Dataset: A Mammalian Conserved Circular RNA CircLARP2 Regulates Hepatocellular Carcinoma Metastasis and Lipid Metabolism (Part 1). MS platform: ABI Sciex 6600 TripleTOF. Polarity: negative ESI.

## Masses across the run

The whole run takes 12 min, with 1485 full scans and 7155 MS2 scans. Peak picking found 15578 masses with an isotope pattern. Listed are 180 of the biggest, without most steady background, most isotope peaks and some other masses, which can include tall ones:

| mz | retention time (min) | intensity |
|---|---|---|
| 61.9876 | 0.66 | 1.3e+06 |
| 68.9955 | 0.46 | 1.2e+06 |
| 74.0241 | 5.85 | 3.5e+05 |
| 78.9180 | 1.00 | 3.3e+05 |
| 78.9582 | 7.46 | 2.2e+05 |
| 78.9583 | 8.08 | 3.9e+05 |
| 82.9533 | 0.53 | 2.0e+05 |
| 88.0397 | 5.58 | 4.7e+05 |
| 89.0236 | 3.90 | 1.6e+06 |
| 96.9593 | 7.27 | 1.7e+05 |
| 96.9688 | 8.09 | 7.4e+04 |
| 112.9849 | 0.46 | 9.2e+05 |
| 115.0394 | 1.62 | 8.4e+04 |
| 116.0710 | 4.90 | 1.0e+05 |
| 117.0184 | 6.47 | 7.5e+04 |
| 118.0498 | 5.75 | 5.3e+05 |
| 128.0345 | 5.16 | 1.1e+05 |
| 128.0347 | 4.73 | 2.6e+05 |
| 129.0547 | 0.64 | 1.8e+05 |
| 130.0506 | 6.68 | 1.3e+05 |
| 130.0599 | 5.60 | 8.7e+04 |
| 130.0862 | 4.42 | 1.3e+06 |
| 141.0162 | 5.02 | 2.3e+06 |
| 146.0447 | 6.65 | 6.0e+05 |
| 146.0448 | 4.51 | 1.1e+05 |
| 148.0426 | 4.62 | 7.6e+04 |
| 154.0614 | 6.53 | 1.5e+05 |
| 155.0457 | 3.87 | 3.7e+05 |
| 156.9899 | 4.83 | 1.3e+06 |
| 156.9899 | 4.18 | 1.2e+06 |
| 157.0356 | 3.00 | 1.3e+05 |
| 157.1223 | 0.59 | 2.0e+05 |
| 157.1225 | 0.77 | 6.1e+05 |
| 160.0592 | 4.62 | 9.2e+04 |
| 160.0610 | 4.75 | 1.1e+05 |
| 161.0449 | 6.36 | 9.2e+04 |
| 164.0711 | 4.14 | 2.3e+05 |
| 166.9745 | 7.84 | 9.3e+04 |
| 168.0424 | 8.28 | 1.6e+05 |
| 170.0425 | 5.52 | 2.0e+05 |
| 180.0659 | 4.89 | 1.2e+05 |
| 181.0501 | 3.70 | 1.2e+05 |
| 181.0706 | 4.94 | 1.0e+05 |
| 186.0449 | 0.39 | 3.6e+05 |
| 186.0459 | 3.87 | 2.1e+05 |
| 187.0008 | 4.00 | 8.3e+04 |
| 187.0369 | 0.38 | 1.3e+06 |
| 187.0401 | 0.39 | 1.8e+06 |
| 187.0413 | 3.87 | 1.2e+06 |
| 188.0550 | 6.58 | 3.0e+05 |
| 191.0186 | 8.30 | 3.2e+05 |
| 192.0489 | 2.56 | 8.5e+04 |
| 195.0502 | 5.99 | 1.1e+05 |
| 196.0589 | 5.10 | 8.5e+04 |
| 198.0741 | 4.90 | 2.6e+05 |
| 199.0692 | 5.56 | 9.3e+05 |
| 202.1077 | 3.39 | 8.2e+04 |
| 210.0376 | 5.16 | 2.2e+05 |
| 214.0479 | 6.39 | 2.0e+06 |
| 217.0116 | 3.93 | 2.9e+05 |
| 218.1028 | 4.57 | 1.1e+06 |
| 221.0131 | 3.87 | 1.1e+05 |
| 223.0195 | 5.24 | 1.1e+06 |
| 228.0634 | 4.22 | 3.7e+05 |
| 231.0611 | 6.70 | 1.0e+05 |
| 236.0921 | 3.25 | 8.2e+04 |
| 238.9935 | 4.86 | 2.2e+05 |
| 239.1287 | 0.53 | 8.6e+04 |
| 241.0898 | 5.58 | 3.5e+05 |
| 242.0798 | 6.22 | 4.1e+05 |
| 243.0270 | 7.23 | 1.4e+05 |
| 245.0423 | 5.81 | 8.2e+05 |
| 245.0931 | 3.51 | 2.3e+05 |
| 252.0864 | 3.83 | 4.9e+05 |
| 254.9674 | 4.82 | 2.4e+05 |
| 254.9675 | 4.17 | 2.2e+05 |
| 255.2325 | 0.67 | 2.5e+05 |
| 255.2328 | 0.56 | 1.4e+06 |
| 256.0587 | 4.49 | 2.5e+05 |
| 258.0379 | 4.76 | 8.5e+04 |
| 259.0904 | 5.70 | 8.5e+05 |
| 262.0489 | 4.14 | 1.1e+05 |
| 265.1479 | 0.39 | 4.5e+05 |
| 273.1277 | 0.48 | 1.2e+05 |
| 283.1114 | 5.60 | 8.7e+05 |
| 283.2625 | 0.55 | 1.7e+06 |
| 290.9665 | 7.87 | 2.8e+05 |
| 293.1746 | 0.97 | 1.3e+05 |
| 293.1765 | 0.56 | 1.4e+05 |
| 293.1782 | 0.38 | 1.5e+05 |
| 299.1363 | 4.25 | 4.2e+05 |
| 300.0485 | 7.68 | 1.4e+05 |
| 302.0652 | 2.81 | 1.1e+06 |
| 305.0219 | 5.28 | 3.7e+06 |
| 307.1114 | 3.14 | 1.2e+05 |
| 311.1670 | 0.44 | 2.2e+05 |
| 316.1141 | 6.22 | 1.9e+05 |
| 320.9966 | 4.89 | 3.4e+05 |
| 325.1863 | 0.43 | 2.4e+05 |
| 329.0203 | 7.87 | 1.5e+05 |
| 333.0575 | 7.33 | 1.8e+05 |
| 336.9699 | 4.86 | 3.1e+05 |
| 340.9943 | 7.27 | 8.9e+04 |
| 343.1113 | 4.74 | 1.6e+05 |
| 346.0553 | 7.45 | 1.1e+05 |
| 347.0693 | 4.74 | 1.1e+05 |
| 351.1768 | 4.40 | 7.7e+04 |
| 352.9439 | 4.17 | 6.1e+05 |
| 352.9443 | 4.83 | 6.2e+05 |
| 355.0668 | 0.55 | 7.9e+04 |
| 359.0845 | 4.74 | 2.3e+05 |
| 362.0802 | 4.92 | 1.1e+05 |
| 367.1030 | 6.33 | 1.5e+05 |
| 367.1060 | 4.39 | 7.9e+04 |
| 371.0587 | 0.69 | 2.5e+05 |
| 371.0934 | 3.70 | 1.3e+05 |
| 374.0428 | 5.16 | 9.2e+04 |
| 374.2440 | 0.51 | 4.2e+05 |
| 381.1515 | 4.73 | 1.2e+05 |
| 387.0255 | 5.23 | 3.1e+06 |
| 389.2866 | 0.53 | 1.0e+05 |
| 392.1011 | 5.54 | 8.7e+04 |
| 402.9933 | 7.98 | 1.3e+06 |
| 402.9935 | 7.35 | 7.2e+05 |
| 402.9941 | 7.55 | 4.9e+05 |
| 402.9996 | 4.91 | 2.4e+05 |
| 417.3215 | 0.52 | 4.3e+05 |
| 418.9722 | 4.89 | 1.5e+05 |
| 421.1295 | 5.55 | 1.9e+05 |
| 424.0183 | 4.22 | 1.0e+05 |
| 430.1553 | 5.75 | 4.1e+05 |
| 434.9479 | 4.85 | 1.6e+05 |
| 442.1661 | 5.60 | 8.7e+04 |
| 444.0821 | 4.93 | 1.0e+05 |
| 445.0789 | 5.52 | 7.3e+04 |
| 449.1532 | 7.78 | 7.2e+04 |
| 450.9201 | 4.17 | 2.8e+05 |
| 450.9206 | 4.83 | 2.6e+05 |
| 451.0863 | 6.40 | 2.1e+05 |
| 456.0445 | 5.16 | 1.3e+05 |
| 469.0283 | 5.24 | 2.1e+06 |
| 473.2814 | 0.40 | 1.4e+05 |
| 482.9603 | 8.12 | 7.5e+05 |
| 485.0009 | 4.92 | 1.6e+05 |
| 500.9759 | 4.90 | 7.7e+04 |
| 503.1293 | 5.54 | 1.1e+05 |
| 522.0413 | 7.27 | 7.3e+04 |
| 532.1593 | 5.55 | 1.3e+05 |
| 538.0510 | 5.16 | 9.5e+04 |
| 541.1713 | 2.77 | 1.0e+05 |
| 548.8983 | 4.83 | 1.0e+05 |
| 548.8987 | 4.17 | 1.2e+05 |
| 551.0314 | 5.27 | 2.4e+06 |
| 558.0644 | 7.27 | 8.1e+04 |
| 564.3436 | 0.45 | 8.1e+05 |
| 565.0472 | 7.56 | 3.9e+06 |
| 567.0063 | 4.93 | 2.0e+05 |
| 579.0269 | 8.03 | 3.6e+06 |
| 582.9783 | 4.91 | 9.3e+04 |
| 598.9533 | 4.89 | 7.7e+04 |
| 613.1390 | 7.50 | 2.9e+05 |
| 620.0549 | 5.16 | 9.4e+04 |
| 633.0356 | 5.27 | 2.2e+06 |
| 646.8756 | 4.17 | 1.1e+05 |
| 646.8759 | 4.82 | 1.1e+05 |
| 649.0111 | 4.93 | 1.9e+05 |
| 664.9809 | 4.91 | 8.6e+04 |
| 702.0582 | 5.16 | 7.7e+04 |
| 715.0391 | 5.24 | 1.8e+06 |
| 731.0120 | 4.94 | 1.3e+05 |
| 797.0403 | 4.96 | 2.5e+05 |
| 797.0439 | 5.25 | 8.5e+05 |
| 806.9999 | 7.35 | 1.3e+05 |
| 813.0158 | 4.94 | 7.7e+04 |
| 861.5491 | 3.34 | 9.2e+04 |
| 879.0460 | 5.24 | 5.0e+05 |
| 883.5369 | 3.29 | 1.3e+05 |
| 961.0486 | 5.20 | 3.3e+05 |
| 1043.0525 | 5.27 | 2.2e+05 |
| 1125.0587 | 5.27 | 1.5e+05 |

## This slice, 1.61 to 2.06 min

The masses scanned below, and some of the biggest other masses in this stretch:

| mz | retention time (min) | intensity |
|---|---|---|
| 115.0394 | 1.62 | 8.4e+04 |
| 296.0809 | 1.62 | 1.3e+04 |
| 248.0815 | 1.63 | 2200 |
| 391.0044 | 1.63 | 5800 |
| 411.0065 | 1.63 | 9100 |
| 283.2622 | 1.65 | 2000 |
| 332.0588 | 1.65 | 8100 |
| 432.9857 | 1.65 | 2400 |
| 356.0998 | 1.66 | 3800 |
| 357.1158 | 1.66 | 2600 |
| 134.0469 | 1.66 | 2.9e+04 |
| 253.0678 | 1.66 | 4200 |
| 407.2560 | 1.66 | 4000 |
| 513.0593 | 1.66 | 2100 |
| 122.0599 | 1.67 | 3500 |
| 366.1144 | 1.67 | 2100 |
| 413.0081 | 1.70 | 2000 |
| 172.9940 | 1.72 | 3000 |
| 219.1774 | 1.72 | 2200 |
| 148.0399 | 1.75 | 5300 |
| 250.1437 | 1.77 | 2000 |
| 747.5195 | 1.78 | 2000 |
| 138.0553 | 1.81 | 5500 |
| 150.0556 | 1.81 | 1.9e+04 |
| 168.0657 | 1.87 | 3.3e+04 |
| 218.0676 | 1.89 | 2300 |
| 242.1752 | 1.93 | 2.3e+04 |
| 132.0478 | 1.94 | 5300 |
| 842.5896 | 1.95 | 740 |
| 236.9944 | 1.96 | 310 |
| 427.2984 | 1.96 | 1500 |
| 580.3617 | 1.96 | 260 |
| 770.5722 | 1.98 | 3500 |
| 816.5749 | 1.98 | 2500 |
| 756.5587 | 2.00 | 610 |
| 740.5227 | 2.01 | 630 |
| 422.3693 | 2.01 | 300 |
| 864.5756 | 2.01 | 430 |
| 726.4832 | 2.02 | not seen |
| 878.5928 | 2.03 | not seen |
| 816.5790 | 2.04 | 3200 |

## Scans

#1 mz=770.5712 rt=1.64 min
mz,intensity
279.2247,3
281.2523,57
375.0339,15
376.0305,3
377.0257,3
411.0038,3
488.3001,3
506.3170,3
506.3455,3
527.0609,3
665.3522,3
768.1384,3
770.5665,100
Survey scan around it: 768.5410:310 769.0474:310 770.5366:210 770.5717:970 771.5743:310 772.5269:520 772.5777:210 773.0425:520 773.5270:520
The ion is C43H81NO8P-.

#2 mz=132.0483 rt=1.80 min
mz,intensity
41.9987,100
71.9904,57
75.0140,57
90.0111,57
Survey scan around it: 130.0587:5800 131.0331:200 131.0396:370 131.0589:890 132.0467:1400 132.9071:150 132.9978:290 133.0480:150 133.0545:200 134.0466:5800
Tentative composition C5H10NOS-.
Annotated peaks:
41.9987 = CNO- loss of C4H10S
71.9904 = C2H2NS- loss of C3H8O

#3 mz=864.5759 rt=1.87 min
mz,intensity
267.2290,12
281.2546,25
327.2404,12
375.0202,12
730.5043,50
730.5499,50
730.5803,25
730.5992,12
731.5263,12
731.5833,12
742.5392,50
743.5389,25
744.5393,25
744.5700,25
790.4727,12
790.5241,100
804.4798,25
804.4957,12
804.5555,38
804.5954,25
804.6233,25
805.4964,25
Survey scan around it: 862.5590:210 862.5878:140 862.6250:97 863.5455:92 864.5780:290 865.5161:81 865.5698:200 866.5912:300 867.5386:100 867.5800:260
Tentative composition C48H83NO10P-. Class: Glycerophospholipids.
Annotated peaks:
730.5992 = C45H80NO6-
742.5392 = C41H77NO8P-
743.5389 = C45H76O6P-
744.5700 = C45H79NO5P-
790.4727 = C44H71O10P-•
804.4957 = C45H73O10P-•
804.5555 = C46H79NO8P- loss of C2H4O2
805.4964 = C45H74O10P- loss of C3H9N

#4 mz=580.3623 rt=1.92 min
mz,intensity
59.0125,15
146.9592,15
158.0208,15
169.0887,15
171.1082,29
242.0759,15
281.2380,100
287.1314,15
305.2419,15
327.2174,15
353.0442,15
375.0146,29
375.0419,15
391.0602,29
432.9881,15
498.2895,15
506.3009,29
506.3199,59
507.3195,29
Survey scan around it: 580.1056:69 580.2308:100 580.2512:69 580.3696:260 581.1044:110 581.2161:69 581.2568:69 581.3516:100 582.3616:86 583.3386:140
Tentative composition C28H55NO9P-. This scan alone may not settle the call.

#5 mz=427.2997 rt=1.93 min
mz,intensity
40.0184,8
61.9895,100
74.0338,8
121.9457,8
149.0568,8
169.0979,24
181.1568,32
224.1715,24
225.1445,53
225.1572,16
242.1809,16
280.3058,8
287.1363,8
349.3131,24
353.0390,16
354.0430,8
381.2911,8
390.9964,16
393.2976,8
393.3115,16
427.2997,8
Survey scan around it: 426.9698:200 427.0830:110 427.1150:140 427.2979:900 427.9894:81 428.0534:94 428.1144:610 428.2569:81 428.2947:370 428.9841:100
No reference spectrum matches. No confident formula. Neutral losses: H2S to 393.3115. Low-mass fragments fit 40.0184 C2H2N-.

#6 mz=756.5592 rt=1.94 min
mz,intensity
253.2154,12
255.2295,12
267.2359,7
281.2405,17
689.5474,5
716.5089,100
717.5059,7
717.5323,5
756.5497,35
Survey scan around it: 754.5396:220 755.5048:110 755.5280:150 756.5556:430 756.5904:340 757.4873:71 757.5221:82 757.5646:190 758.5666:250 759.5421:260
Tentative composition C42H79NO8P-. This scan alone may not settle the call. Some main peaks are unassigned, so the spectrum may be mixed. The spectrum may be mixed.

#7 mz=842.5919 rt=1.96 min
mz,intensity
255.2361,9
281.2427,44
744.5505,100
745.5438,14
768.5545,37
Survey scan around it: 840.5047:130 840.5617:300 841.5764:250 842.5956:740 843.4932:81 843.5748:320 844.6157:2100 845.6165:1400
Probably PC 36:3, C44H82NO8P, as [M+CH3COO]-. This scan alone may not settle the call.
Annotated peaks:
744.5505 = C41H79NO8P- loss of C5H6O2
768.5545 = C43H79NO8P- loss of C3H6O2

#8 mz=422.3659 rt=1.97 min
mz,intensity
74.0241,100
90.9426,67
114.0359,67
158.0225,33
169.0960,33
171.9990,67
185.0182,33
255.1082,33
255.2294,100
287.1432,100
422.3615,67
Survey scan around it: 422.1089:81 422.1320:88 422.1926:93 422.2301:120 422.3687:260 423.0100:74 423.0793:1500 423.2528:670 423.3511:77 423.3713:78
Tentative composition C26H48NO3-. This scan alone may not settle the call. Some main peaks are unassigned, so the spectrum may be mixed. The spectrum may be mixed.

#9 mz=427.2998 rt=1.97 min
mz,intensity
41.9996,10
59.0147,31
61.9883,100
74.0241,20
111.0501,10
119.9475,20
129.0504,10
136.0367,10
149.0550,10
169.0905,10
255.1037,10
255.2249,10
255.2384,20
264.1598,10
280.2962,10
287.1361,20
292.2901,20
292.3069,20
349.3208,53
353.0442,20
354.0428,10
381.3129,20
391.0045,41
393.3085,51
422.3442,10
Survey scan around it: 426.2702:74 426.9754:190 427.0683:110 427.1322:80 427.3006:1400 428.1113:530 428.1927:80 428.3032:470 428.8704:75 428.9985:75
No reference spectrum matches. No confident formula. Low-mass fragments fit 74.0241 C2H4NO2-, 59.0147 C2H3O2-.

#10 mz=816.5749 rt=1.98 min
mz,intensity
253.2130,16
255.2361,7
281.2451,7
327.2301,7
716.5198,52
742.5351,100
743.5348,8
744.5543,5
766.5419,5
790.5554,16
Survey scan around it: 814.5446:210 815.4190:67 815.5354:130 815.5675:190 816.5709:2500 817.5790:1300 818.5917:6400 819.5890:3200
C44H83NO10P-; most likely C42H80NO8P as [M+CH3COO]-. No structure assigned. Class: Glycerophospholipids.
Annotated peaks:
716.5198 = C39H75NO8P-
742.5351 = C41H77NO8P- loss of C3H6O2
744.5543 = C41H79NO8P- loss of C3H4O2
790.5554 = C42H81NO10P- loss of C2H2

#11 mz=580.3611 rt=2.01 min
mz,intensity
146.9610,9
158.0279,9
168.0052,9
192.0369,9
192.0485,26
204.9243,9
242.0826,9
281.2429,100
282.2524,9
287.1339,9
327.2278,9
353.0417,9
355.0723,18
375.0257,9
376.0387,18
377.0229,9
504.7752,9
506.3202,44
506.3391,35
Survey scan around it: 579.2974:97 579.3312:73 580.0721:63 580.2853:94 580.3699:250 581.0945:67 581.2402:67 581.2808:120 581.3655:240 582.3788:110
Tentative composition C28H55NO9P-. This scan alone may not settle the call.

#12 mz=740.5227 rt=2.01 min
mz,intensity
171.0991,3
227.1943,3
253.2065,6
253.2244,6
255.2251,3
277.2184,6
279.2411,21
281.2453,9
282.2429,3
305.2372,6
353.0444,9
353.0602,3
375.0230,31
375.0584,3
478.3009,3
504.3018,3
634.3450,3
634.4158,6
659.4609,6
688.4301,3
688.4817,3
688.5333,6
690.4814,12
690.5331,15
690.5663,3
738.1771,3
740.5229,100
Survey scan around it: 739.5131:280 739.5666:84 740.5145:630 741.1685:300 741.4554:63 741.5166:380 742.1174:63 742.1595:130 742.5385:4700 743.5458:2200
Tentative composition C41H75NO8P-.

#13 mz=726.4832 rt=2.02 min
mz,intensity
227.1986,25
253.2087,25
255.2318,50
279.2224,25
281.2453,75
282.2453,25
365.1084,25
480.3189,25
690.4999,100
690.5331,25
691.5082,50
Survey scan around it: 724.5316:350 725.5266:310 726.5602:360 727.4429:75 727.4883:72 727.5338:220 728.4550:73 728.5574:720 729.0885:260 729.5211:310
The ion is C37H74ClNO8P-. This ion alone may not settle the call.

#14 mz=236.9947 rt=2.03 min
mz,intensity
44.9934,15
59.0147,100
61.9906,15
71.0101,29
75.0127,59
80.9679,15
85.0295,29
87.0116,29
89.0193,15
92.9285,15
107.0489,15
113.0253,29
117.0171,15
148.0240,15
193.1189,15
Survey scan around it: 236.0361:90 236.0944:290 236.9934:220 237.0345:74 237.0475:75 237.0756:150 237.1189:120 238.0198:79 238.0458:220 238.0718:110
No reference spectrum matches. No confident formula. Low-mass fragments fit 59.0147 C2H3O2-. The spectrum may be mixed.

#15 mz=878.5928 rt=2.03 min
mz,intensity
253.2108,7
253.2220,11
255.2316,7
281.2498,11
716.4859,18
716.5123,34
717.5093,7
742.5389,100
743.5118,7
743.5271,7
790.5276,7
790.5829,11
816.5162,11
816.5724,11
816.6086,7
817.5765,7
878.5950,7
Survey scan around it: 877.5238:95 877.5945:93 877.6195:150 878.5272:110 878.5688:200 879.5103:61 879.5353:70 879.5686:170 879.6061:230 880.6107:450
Probably PC 40:6, C48H84NO8P, as [M+HCOO]-.
Annotated peaks:
255.2316 = C16H31O2-
281.2498 = C18H33O2-
716.4859 = C38H71NO9P-
743.5271 = C48H71O6-
816.5162 = C46H75NO9P-
878.5950 = C49H85NO10P- (precursor)

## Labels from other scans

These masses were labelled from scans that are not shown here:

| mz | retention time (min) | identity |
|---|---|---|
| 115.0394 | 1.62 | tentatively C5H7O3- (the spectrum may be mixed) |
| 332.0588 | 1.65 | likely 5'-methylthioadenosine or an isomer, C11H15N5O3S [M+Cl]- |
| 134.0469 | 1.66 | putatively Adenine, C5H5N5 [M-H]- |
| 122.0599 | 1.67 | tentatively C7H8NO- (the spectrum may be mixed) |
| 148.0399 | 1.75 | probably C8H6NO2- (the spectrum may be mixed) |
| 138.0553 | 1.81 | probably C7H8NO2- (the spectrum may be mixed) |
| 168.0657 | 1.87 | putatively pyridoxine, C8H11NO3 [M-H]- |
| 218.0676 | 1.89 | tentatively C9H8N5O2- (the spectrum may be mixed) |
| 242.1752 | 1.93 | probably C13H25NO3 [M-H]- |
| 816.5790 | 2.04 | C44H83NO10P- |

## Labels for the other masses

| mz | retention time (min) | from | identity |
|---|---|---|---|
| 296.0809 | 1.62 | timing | probably [M-H]- of the molecule that gives 332.0588 (likely 5'-methylthioadenosine or an isomer) |
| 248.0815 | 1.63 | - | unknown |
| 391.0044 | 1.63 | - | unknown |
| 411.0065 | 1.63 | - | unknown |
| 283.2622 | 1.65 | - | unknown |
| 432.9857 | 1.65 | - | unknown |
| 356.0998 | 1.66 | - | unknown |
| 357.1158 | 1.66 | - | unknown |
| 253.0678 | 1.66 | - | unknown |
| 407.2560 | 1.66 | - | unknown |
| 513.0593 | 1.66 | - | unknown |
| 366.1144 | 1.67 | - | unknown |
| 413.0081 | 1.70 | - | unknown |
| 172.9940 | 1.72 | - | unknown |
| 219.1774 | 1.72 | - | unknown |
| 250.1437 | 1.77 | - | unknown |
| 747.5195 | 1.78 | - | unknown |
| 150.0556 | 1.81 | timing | probably [M-H-H2O]- of the molecule that gives 168.0657 (putatively pyridoxine) |
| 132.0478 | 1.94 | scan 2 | tentatively C5H10NOS- |
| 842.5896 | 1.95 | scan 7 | likely PC 36:3, C44H82NO8P [M+CH3COO]- |
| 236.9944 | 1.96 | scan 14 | unknown |
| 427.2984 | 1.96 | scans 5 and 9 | unknown |
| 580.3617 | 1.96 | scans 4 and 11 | tentatively C28H55NO9P- |
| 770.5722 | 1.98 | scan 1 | probably C43H81NO8P- |
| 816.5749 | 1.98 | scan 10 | probably C42H80NO8P [M+CH3COO]- |
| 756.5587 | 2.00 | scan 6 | tentatively C42H79NO8P- (the spectrum may be mixed) |
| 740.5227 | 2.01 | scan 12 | tentatively C41H75NO8P- |
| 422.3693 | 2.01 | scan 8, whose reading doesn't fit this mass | unknown |
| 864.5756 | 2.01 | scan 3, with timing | tentatively C48H83NO10P-, though it may just be [M-H+CH3COONa]- of the molecule that gives 842.5896 (likely PC 36:3) |
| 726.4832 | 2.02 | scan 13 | probably C37H74ClNO8P- (not in the survey scan, so doubtful) |
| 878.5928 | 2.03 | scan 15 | likely PC 40:6, C48H84NO8P [M+HCOO]- (not in the survey scan, so doubtful) |

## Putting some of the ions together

- At 1.65 min, 2 masses probably come from one molecule, likely 5'-methylthioadenosine or an isomer (C11H15N5O3S): 332.0588 [M+Cl]- and 296.0809 [M-H]-.
- At 1.87 min, 2 masses probably come from one molecule, putatively pyridoxine (C8H11NO3): 168.0657 [M-H]- and 150.0556 [M-H-H2O]-.